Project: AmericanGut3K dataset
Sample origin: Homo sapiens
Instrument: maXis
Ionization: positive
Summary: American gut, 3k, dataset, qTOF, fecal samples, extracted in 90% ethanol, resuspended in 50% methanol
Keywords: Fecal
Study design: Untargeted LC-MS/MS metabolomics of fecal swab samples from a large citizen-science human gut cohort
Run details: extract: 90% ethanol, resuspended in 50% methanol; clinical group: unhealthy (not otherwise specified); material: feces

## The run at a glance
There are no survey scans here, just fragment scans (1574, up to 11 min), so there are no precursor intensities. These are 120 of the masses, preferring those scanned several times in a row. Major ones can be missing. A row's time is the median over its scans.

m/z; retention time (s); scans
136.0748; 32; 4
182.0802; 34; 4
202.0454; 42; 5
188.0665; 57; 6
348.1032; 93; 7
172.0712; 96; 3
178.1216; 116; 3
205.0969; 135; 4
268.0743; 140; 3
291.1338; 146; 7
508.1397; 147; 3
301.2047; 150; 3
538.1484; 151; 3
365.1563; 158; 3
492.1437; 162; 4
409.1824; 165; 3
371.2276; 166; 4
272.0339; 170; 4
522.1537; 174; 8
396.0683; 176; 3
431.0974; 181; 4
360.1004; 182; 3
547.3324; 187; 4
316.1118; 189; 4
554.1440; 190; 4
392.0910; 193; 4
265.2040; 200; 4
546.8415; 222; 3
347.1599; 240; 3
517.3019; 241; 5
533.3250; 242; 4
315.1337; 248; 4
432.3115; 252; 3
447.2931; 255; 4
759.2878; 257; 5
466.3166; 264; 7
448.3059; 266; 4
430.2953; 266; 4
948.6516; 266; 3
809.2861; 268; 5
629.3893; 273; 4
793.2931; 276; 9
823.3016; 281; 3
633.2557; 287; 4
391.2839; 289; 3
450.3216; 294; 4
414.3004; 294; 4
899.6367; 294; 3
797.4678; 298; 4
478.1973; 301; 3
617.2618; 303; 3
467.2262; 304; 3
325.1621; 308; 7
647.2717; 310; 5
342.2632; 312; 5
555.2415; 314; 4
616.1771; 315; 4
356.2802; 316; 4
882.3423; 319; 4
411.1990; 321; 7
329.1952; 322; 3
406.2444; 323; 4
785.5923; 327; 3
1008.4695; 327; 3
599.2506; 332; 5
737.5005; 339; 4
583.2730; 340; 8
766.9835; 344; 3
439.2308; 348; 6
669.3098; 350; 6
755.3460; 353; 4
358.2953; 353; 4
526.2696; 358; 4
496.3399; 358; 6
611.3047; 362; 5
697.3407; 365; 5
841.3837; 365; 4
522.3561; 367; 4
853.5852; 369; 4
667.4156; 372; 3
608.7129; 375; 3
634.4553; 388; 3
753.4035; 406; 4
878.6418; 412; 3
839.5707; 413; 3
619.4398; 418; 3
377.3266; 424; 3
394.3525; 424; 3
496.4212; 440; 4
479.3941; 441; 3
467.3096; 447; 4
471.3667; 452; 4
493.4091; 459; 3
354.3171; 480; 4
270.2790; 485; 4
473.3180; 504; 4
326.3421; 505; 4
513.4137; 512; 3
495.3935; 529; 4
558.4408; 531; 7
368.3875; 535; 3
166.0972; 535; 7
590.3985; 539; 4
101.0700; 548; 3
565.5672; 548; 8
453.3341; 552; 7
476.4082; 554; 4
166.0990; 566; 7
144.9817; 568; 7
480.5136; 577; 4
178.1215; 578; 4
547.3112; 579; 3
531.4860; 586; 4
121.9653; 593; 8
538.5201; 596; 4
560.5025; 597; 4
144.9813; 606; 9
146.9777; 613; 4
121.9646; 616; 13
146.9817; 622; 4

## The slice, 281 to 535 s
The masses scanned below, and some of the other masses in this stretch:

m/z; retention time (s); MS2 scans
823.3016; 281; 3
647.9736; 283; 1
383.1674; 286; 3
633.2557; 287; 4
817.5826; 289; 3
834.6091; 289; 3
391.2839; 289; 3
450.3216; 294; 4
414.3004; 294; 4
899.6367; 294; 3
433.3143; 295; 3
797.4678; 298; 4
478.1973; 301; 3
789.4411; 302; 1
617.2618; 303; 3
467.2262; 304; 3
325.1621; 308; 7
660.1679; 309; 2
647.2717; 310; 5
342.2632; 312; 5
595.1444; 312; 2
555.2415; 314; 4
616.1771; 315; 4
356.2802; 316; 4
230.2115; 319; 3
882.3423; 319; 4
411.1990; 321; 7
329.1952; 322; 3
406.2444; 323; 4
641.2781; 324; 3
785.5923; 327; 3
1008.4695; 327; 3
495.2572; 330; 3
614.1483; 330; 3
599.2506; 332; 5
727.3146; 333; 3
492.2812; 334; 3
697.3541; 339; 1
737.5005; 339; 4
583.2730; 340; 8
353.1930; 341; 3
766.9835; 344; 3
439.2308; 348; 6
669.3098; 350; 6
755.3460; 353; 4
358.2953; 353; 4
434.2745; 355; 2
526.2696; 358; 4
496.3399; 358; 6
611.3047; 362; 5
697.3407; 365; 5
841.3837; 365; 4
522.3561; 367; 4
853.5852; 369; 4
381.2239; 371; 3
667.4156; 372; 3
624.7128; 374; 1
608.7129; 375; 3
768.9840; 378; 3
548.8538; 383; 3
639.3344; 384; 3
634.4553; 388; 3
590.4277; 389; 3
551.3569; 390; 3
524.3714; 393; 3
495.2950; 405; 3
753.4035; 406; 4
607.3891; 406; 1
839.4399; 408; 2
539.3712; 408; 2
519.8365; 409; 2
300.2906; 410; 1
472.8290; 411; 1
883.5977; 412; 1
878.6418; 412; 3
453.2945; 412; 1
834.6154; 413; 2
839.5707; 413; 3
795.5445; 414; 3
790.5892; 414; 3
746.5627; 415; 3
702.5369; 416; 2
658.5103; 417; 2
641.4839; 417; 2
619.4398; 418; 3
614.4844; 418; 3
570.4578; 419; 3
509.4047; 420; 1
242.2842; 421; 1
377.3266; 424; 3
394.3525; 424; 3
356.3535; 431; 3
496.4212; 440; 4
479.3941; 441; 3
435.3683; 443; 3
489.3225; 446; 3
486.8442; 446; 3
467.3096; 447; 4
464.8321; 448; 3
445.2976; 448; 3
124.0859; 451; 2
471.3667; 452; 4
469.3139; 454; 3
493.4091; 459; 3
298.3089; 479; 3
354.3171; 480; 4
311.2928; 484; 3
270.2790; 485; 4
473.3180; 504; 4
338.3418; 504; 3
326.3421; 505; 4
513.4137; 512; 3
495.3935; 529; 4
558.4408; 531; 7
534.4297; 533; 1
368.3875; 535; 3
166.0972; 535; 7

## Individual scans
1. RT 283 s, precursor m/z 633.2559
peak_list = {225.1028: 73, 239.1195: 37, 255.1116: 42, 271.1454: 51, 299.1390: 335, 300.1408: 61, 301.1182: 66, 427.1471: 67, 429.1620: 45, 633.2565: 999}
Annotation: Best ion formula, uncertain: C33H37N4O9+. This spectrum alone may not be enough to confirm it.
Peaks:
- 633.2565: C33H37N4O9+ precursor
- 429.1620: C17H25N4O9+
- 301.1182: C16H17N2O4+
- 299.1390: C17H19N2O3+
- 255.1116: C15H15N2O2+

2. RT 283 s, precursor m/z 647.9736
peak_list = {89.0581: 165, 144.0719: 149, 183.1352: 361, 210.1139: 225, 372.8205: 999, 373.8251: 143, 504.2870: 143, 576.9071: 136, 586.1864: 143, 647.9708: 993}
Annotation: No formula scored well. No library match.

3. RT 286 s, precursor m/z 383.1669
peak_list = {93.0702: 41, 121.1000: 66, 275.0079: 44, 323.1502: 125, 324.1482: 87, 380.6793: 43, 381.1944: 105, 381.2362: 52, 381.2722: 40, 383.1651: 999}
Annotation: Best ion formula, uncertain: C17H28NaO8+. A better scan would help confirm this.

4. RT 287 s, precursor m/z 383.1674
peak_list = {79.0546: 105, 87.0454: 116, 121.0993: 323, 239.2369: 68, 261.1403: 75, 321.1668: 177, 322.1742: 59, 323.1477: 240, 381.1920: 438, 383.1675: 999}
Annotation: Best ion formula, uncertain: C17H28NaO8+.
Peaks:
- 383.1675: C17H28NaO8+ precursor
- 323.1477: C17H23O6+
- 321.1668: C16H26NaO5+
- 79.0546: C6H7+

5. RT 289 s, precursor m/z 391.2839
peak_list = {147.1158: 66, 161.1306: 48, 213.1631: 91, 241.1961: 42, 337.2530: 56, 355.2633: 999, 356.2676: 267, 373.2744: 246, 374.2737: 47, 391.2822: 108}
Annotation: [M+H-H2O]+ of C24H40O5; probably cholic acid, CC(CCC(=O)O)C1CCC2C3C(O)CC4CC(O)CCC4(C)C3CC(O)C12C or a near isomer. Class: Steroids and steroid derivatives.
Peaks:
- 391.2822: C24H39O4+ precursor
- 355.2633: C24H35O2+
- 337.2530: C24H33O+
- 213.1631: C16H21+
- 147.1158: C11H15+
Candidates, with the chance of each:
- cholic acid, CC(CCC(=O)O)C1CCC2C3C(O)CC4CC(O)CCC4(C)C3CC(O)C12C as [M+H-H2O]+: 36%
- CC(CCC(=O)O)C1CCC2C3CCC4CC(O)CCC4(C)C34OC4CC12C as [M+H]+: 4%
- 3beta-Hydroxy-11-oxo-5beta-cholan-24-oic Acid, CC(CCC(=O)O)C1CCC2C3CCC4CC(O)CCC4(C)C3C(=O)CC12C as [M+H]+: 4%
- CC(CCC(=O)O)C1CCC2C3C(O)CC4CC(O)CCC4(C)C3C(O)CC12C as [M+H-H2O]+: 4%
- 3alpha,12alpha,15alpha-Trihydroxy-5beta-cholan-24-oic Acid, CC(CCC(=O)O)C1CC(O)C2C3CCC4CC(O)CCC4(C)C3CC(O)C12C as [M+H-H2O]+: 4%
- not listed: 48%

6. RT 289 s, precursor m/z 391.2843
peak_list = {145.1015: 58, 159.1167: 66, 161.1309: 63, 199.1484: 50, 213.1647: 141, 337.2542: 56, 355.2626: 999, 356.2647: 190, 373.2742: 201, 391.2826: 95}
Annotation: [M+H-H2O]+ of C24H40O5; probably cholic acid, CC(CCC(=O)O)C1CCC2C3C(O)CC4CC(O)CCC4(C)C3CC(O)C12C or a near isomer. Class: Steroids and steroid derivatives.
Peaks:
- 391.2826: C24H39O4+ precursor
- 355.2626: C24H35O2+
- 199.1484: C15H19+
- 159.1167: C12H15+
- 145.1015: C11H13+
Candidates, with the chance of each:
- cholic acid, CC(CCC(=O)O)C1CCC2C3C(O)CC4CC(O)CCC4(C)C3CC(O)C12C as [M+H-H2O]+: 36%
- CC(CCC(=O)O)C1CCC2C3CCC4CC(O)CCC4(C)C34OC4CC12C as [M+H]+: 4%
- 3beta-Hydroxy-11-oxo-5beta-cholan-24-oic Acid, CC(CCC(=O)O)C1CCC2C3CCC4CC(O)CCC4(C)C3C(=O)CC12C as [M+H]+: 4%
- CC(CCC(=O)O)C1CCC2C3C(O)CC4CC(O)CCC4(C)C3C(O)CC12C as [M+H-H2O]+: 4%
- 3alpha,12alpha,15alpha-Trihydroxy-5beta-cholan-24-oic Acid, CC(CCC(=O)O)C1CC(O)C2C3CCC4CC(O)CCC4(C)C3CC(O)C12C as [M+H-H2O]+: 4%
- not listed: 48%

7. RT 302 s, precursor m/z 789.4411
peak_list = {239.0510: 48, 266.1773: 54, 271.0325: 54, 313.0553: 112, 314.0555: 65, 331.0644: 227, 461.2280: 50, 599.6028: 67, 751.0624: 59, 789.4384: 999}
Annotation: Best ion formula, uncertain: C41H66NaO13+. A better scan would help confirm this.

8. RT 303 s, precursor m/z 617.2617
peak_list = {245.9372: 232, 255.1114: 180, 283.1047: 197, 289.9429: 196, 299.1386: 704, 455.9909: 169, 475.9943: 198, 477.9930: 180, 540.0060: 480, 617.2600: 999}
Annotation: Best ion formula, uncertain: C33H37N4O8+. A better scan would help confirm this. Much of the strong signal is not assigned to this ion.

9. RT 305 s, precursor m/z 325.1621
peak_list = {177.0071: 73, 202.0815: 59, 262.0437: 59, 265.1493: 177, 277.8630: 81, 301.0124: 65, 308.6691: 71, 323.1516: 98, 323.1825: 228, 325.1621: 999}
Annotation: No formula scored well. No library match.

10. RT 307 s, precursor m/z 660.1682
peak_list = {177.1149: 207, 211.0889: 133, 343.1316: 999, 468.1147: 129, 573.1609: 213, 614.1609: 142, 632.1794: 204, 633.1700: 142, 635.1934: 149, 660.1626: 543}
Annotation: Neutral losses: CH2O2 to 614.1609. Ranked ion formulas (unconfirmed): C30H34N3O10S2+, score 0.18. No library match.

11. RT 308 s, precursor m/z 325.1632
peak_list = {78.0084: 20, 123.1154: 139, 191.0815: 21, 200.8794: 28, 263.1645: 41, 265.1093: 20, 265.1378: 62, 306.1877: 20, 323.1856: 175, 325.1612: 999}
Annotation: Best ion formula, uncertain: C15H26NaO6+. A better scan would help confirm this.

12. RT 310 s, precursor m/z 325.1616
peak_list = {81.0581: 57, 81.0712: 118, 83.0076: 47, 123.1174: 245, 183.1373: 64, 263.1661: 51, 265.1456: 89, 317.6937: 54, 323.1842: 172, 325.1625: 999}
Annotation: Best ion formula, uncertain: C15H26NaO6+. A better scan would help confirm this.

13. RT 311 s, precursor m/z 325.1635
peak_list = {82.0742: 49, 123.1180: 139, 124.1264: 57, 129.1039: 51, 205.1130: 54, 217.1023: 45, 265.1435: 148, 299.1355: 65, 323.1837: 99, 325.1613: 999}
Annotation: No formula scored well. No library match.

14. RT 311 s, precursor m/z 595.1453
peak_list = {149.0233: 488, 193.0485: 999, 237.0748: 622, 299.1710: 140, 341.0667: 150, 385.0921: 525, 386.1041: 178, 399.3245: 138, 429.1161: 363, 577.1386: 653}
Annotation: [M+H]+ of C30H26O13; best candidate, uncertain: O=C(O)c1ccc(C(=O)OCCOC(=O)c2ccc(C(=O)OCCOC(=O)c3ccc(C(=O)OCCO)cc3)cc2)cc1.
Peaks:
- 429.1161: C22H21O9+
- 385.0921: C20H17O8+
- 237.0748: C12H13O5+
- 193.0485: C10H9O4+
- 149.0233: C8H5O3+
Candidates for C30H26O13 [M+H]+, with the chance of each:
- O=C(O)c1ccc(C(=O)OCCOC(=O)c2ccc(C(=O)OCCOC(=O)c3ccc(C(=O)OCCO)cc3)cc2)cc1: 57%
- not listed: 43%

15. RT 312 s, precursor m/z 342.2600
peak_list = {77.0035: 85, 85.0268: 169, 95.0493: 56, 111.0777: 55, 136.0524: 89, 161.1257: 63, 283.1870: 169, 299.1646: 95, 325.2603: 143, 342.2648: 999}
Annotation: Neutral losses: C3H9N to 283.1870. Low-mass fragments fit 95.0493 C6H7O+. No formula scored well. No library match.

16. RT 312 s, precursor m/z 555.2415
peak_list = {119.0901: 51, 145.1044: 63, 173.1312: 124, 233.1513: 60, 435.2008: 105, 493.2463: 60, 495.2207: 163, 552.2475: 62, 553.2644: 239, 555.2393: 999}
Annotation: Best ion formula, uncertain: C25H40NaO12+.

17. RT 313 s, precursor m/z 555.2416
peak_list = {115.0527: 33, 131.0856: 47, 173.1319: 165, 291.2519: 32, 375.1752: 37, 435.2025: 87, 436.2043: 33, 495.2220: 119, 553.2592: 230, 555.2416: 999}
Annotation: Best ion formula, uncertain: C25H40NaO12+.

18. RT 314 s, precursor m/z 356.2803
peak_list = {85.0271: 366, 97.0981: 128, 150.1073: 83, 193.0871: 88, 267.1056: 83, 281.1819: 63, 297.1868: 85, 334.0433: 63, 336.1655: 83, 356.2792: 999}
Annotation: Best ion formula, uncertain: C20H38NO4+. A better scan would help confirm this.

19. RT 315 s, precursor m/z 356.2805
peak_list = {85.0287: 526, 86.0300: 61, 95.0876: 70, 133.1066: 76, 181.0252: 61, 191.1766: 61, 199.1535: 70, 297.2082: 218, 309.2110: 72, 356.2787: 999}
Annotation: Best ion formula, uncertain: C20H38NO4+. A better scan would help confirm this.

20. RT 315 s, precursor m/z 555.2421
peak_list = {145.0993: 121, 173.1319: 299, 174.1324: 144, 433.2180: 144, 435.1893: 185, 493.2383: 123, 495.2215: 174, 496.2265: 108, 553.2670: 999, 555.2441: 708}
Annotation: Low-mass fragments fit 173.1319 C13H17+. No formula scored well. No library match.

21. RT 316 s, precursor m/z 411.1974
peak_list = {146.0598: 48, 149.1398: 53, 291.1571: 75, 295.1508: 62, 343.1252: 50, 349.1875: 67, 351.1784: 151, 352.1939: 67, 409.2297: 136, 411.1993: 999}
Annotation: Best ion formula, uncertain: C19H32NaO8+. A better scan would help confirm this.

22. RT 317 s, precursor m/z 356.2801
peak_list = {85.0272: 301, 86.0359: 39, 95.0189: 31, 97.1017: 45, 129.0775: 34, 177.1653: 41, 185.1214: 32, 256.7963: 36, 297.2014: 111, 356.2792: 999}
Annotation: Best ion formula, uncertain: C20H38NO4+. A better scan would help confirm this.

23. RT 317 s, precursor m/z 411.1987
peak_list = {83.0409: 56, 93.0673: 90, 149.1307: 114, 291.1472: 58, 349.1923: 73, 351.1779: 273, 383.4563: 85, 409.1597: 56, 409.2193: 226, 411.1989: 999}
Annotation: Best ion formula, uncertain: C19H32NaO8+.

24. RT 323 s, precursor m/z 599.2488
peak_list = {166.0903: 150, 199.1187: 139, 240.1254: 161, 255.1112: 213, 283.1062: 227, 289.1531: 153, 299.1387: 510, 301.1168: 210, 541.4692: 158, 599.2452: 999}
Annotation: Best ion formula, uncertain: C33H35N4O7+. A better scan would help confirm this.
Peaks:
- 599.2452: C33H35N4O7+ precursor
- 301.1168: C16H17N2O4+
- 299.1387: C17H19N2O3+
- 289.1531: C16H21N2O3+
- 283.1062: C16H15N2O3+
- 240.1254: C15H16N2O+•
- 199.1187: C8H15N4O2+

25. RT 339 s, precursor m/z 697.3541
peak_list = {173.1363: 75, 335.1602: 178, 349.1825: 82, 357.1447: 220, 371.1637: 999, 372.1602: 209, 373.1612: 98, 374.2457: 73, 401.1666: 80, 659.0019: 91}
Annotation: No formula scored well. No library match.

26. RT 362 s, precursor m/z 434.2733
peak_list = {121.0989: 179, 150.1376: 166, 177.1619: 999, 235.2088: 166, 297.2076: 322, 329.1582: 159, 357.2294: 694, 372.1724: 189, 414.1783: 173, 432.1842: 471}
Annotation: Best ion formula, uncertain: C21H40NO8+. A better scan would help confirm this. Much of the strong signal is not assigned to this ion.

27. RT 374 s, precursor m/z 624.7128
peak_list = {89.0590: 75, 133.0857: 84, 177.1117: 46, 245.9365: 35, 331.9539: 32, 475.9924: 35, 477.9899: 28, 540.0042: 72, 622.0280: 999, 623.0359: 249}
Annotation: Low-mass fragments fit 133.0857 C6H13O3+, 89.0590 C4H9O2+. No formula scored well. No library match.

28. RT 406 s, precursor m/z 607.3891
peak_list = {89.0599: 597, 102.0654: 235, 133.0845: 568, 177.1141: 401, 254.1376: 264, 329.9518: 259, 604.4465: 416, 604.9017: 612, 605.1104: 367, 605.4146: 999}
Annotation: Low-mass fragments fit 89.0599 C4H9O2+. Possible markers: 89.0599 (polyethylene glycol unit). No formula scored well. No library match.

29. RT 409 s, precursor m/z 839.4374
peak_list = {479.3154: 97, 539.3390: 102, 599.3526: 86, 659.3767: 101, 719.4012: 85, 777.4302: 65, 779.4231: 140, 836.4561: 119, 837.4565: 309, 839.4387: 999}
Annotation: Best ion formula, uncertain: C41H68NaO16+. A better scan would help confirm this.

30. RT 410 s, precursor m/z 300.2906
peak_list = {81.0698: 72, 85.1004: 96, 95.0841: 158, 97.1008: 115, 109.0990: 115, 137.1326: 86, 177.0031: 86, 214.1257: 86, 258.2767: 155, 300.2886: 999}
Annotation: The ion is C18H38NO2+. A better scan would help confirm this.

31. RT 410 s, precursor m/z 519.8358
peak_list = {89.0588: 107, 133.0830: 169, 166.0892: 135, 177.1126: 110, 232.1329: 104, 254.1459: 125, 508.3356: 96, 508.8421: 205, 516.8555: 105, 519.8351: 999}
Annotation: No formula scored well. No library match.

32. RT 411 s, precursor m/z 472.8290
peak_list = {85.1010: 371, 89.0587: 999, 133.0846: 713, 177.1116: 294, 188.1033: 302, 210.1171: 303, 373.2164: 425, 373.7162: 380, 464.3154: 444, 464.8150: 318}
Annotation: Low-mass fragments fit 85.1010 C6H13+. No formula scored well. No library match.

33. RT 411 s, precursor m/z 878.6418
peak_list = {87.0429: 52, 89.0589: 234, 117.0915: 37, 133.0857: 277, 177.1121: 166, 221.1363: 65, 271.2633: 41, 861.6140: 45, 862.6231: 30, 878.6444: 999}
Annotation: Best ion formula, uncertain: C43H92NO16+.
Peaks:
- 878.6444: C43H92NO16+ precursor
- 861.6140: C43H89O16+
- 271.2633: C17H35O2+
- 177.1121: C8H17O4+
- 133.0857: C6H13O3+
- 117.0915: C6H13O2+
- 89.0589: C4H9O2+
- 87.0429: C4H7O2+
Candidates for C43H88O16 [M+NH4]+, with the chance of each:
- CCCCCCCCCCCCCOCCOCCOCCOCCOCCOCCOCCOCCOCCOCCOCCOCCOCCOCCOCCO: 31%
- not listed: 69%

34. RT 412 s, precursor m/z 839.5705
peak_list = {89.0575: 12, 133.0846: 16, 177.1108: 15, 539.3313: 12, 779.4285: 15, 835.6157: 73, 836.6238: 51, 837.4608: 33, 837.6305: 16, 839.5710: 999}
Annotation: Best ion formula, uncertain: C41H84NaO15+. This ion alone may not settle the call.

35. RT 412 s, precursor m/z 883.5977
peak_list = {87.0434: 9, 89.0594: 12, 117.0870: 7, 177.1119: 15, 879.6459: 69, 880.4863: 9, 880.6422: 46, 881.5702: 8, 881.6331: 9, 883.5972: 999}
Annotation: Best ion formula, uncertain: C43H88NaO16+. This ion alone may not settle the call.

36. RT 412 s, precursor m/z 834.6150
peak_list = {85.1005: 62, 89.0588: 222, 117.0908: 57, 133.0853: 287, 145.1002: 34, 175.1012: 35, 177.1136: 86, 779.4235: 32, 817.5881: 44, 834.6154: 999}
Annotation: Best ion formula, uncertain: C41H88NO15+. Class: Organooxygen compounds.
Peaks:
- 834.6154: C41H88NO15+ precursor
- 817.5881: C41H85O15+
- 177.1136: C11H15NO+•
- 145.1002: C11H13+
- 133.0853: C6H13O3+
- 117.0908: C6H13O2+
- 89.0588: C4H9O2+
- 85.1005: C6H13+

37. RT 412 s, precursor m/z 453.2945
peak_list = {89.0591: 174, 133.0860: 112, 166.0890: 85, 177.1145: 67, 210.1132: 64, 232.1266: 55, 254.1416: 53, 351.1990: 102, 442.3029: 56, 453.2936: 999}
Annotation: Low-mass fragments fit 133.0860 C6H13O3+, 89.0591 C4H9O2+. Possible markers: 133.0860 (polyethylene glycol unit), 89.0591 (polyethylene glycol unit). No formula scored well. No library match.

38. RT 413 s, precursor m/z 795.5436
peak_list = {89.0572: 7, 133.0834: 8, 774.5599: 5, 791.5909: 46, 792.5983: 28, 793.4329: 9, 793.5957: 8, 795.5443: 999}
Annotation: Best ion formula, uncertain: C39H80NaO14+. This ion alone may not settle the call.

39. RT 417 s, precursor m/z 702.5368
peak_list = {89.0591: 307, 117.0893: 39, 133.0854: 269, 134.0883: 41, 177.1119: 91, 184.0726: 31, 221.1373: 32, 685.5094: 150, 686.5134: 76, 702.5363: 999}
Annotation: Tentatively CCCCCCCCCCCCCOCCOCCOCCOCCOCCOCCOCCOCCOCCOCCOCCO or a related isomer (C35H72O12, [M+NH4]+). Class: Organooxygen compounds.
Peaks:
- 702.5363: C35H76NO12+ precursor
- 685.5094: C35H73O12+
- 221.1373: C10H21O5+
- 177.1119: C8H17O4+
- 133.0854: C6H13O3+
- 89.0591: C4H9O2+
Candidates for C35H72O12 [M+NH4]+, with the chance of each:
- CCCCCCCCCCCCCOCCOCCOCCOCCOCCOCCOCCOCCOCCOCCOCCO: 41%
- CC(C)CCCCCCCCCCOCCOCCOCCOCCOCCOCCOCCOCCOCCOCCOCCO: 7%
- not listed: 52%

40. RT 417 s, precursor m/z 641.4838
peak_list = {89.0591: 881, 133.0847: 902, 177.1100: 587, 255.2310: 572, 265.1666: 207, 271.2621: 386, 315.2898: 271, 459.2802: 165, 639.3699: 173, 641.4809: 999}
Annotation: C33H69O11+; most likely C33H68O11 as [M+H]+. No structure assigned. Class: Organooxygen compounds. A better scan would help confirm this.
Peaks:
- 641.4809: C33H69O11+ precursor
- 459.2802: C20H43O11+
- 271.2621: C17H35O2+
- 255.2310: C16H31O2+
- 133.0847: C6H13O3+
- 89.0591: C4H9O2+
Candidates for C33H68O11 [M+H]+, with the chance of each:
- C13-Alcohol-10-ethoxylate, CCCCCCCCCCCCCOCCOCCOCCOCCOCCOCCOCCOCCOCCOCCO: 30%
- CC(C)CCCCCCCCCCOCCOCCOCCOCCOCCOCCOCCOCCOCCOCCO: 3%
- not listed: 67%

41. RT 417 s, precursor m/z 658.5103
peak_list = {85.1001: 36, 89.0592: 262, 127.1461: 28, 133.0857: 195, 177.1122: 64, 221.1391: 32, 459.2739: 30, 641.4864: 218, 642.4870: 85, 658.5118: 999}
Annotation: Appears at about the same time as scan 40, and together they fit one molecule, C33H68O11, as [M+H]+ there and [M+NH4]+ here. Tentatively C13-Alcohol-10-ethoxylate, CCCCCCCCCCCCCOCCOCCOCCOCCOCCOCCOCCOCCOCCOCCO or a related isomer (C33H68O11, [M+NH4]+). Class: Organooxygen compounds. A better scan would help confirm this.
Peaks:
- 658.5118: C33H72NO11+ precursor
- 177.1122: C8H17O4+
- 133.0857: C6H13O3+
- 89.0592: C4H9O2+
- 85.1001: C6H13+
Candidates for C33H68O11 [M+NH4]+, with the chance of each:
- C13-Alcohol-10-ethoxylate, CCCCCCCCCCCCCOCCOCCOCCOCCOCCOCCOCCOCCOCCOCCO: 31%
- not listed: 69%

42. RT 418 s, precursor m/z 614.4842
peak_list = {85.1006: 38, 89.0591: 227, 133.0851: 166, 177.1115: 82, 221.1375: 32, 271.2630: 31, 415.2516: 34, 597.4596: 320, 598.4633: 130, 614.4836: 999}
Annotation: The ion is C31H68NO10+. Class: Organooxygen compounds.
Peaks:
- 614.4836: C31H68NO10+ precursor
- 415.2516: C18H39O10+
- 271.2630: C17H35O2+
- 221.1375: C10H21O5+
- 177.1115: C8H17O4+
- 133.0851: C6H13O3+
- 89.0591: C4H9O2+
- 85.1006: C6H13+

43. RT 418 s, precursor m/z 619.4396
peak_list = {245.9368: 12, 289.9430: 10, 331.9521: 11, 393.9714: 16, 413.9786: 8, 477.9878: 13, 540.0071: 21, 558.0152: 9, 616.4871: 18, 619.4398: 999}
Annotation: Best ion formula, uncertain: C31H64NaO10+. This ion alone may not settle the call.

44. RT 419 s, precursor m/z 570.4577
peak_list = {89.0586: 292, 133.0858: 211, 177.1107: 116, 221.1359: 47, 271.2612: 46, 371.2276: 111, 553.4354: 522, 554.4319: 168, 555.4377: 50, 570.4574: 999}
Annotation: The ion is C29H64NO9+. A better scan would help confirm this.

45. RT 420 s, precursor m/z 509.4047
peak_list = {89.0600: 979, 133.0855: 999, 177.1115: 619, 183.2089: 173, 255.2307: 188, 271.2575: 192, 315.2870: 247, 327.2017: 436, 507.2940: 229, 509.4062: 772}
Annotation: C27H57O8+; most likely C27H56O8 as [M+H]+. No structure assigned.
Peaks:
- 509.4062: C27H57O8+ precursor
- 327.2017: C14H31O8+
- 255.2307: C16H31O2+
Candidates for C27H56O8 [M+H]+, with the chance of each:
- CCCCCCCCCCCCCOCCOCCOCCOCCOCCOCCOCCO: 27%
- CC(C)CCCCCCCCCCOCCOCCOCCOCCOCCOCCOCCO: 11%
- not listed: 62%

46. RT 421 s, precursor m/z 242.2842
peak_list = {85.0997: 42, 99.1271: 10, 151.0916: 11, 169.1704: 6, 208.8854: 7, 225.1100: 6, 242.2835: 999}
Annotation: The ion is C16H36N+.

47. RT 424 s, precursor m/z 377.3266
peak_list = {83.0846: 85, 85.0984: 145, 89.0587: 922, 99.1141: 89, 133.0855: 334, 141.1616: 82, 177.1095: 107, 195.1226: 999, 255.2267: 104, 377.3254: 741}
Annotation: Tentatively 2-[2-[2-(2-tridecoxyethoxy)ethoxy]ethoxy]ethanol, CCCCCCCCCCCCCOCCOCCOCCOCCO or a related isomer (C21H44O5, [M+H]+). Class: Organooxygen compounds. A better scan would help confirm this.
Peaks:
- 377.3254: C21H45O5+ precursor
- 195.1226: C8H19O5+
- 83.0846: C6H11+

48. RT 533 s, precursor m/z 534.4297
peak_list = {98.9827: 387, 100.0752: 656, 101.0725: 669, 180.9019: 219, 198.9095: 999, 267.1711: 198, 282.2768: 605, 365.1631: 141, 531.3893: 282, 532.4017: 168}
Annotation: Low-mass fragments fit 100.0752 C5H10NO+. No formula scored well. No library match.

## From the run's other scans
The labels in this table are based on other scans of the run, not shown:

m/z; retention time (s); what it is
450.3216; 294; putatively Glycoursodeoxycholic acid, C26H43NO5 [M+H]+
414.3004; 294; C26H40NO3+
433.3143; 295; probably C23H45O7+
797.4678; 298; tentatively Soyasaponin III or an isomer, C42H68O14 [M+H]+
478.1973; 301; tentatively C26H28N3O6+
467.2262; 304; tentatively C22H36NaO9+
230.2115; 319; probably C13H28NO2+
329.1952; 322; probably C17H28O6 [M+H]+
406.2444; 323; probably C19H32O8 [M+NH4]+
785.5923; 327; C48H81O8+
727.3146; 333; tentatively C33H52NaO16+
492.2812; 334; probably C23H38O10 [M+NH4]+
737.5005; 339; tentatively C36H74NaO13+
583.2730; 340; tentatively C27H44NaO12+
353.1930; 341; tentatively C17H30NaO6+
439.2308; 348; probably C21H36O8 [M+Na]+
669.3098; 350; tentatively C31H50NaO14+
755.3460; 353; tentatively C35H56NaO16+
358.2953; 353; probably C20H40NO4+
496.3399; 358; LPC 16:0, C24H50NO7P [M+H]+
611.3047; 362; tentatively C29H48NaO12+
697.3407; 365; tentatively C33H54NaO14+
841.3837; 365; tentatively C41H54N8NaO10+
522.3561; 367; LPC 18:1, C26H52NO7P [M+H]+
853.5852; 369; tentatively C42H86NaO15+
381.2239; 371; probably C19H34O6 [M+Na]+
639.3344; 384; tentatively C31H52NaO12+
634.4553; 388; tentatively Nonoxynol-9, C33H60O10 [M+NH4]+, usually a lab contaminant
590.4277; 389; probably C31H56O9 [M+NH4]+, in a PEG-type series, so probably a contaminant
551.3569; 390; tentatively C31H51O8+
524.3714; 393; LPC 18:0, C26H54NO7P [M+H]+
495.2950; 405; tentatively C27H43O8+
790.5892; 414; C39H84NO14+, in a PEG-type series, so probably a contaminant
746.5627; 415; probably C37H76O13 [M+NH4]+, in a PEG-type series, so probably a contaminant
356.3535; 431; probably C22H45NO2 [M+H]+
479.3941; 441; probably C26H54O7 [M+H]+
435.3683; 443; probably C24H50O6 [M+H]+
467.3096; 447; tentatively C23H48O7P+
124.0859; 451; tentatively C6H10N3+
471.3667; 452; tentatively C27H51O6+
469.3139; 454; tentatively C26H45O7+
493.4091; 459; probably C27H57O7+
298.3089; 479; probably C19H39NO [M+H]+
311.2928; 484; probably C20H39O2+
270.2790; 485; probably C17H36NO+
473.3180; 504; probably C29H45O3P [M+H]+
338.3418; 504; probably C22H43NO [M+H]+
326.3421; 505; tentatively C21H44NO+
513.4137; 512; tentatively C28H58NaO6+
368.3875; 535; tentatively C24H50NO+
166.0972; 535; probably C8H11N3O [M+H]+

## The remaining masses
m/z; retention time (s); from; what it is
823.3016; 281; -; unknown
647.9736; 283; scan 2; unknown
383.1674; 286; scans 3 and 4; tentatively C17H28NaO8+
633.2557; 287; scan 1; tentatively C33H37N4O9+
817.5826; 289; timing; probably [2M+H]+ of the molecule that gives 391.2839 (likely cholic acid or an isomer)
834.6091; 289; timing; probably [2M+NH4]+ of the molecule that gives 391.2839 (likely cholic acid or an isomer)
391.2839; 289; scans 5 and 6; likely cholic acid or an isomer, C24H40O5 [M+H-H2O]+
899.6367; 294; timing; probably [2M+H]+ of the molecule that gives 450.3216 (putatively Glycoursodeoxycholic acid)
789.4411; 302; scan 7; tentatively C41H66NaO13+
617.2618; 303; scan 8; tentatively C33H37N4O8+ (the spectrum may be mixed)
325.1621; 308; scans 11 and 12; tentatively C15H26NaO6+
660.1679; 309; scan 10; unknown
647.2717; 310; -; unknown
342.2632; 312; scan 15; unknown
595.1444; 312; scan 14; tentatively O=C(O)c1ccc(C(=O)OCCOC(=O)c2ccc(C(=O)OCCOC(=O)c3ccc(C(=O)OCCO)cc3)cc2)cc1, C30H26O13 [M+H]+, usually a lab contaminant
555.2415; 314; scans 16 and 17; tentatively C25H40NaO12+
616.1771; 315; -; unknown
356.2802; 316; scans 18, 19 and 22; tentatively C20H38NO4+
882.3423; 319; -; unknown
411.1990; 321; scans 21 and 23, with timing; probably [M+Na]+ of the molecule that gives 406.2444 (C19H32O8)
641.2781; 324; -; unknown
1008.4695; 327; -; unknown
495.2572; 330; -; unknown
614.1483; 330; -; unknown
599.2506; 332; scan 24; tentatively C33H35N4O7+
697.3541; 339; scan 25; unknown
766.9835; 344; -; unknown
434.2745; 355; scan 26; tentatively C21H40NO8+ (the spectrum may be mixed)
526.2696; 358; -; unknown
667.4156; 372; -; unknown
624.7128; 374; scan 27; unknown
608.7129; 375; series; likely an ethoxylated polymer, in a series 44.026 Da apart in neutral mass
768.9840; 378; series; likely an ethoxylated polymer, in a series 44.026 Da apart in neutral mass
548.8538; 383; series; likely an ethoxylated polymer, in a series 44.026 Da apart in neutral mass
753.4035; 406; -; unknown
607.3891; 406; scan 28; unknown
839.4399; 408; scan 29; tentatively C41H68NaO16+
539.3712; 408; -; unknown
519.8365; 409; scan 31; unknown
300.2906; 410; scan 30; probably C18H38NO2+
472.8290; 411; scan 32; unknown
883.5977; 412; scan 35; tentatively C43H88NaO16+
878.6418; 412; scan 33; tentatively C43H92NO16+, in a PEG-type series, so probably a contaminant
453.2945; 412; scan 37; unknown
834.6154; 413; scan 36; tentatively C41H88NO15+, in a PEG-type series, so probably a contaminant
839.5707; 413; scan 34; tentatively C41H84NaO15+
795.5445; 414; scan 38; tentatively C39H80NaO14+
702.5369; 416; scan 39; tentatively CCCCCCCCCCCCCOCCOCCOCCOCCOCCOCCOCCOCCOCCOCCOCCO or an isomer, C35H72O12 [M+NH4]+, usually a lab contaminant
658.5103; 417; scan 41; tentatively C13-Alcohol-10-ethoxylate or an isomer, C33H68O11 [M+NH4]+, usually a lab contaminant
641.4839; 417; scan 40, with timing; probably [M+H]+ of the molecule that gives 658.5103 (tentatively C13-Alcohol-10-ethoxylate or an isomer), usually a lab contaminant
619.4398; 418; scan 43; tentatively C31H64NaO10+
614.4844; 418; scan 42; C31H68NO10+, in a PEG-type series, so probably a contaminant
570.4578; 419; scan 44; probably C29H64NO9+, in a PEG-type series, so probably a contaminant
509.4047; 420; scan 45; probably C27H56O8 [M+H]+
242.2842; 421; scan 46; probably C16H36N+
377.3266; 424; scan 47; tentatively 2-[2-[2-(2-tridecoxyethoxy)ethoxy]ethoxy]ethanol or an isomer, C21H44O5 [M+H]+, usually a lab contaminant
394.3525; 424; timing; probably [M+NH4]+ of the molecule that gives 377.3266 (C21H44O5), usually a lab contaminant
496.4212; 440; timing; probably [M+NH4]+ of the molecule that gives 479.3941 (C26H54O7)
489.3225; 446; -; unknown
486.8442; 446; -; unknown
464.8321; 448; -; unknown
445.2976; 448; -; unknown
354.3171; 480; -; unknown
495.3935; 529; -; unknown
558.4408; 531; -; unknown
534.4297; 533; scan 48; unknown

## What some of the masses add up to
- At 289 s, 3 masses probably come from one molecule, likely cholic acid or an isomer (C24H40O5): 391.2839 [M+H-H2O]+, 817.5826 [2M+H]+ and 834.6091 [2M+NH4]+.
- At 294 s, 2 masses probably come from one molecule, putatively Glycoursodeoxycholic acid (C26H43NO5): 450.3216 [M+H]+ and 899.6367 [2M+H]+.
- At 323 s, 2 masses probably come from one molecule, C19H32O8: 406.2444 [M+NH4]+ and 411.1990 [M+Na]+.
- At 417 s, 2 masses probably come from one molecule, tentatively C13-Alcohol-10-ethoxylate or an isomer (C33H68O11), usually a lab contaminant: 658.5103 [M+NH4]+ and 641.4839 [M+H]+.
- At 424 s, 2 masses probably come from one molecule, tentatively 2-[2-[2-(2-tridecoxyethoxy)ethoxy]ethoxy]ethanol or an isomer (C21H44O5), usually a lab contaminant: 377.3266 [M+H]+ and 394.3525 [M+NH4]+.
- At 441 s, 2 masses probably come from one molecule, C26H54O7: 479.3941 [M+H]+ and 496.4212 [M+NH4]+.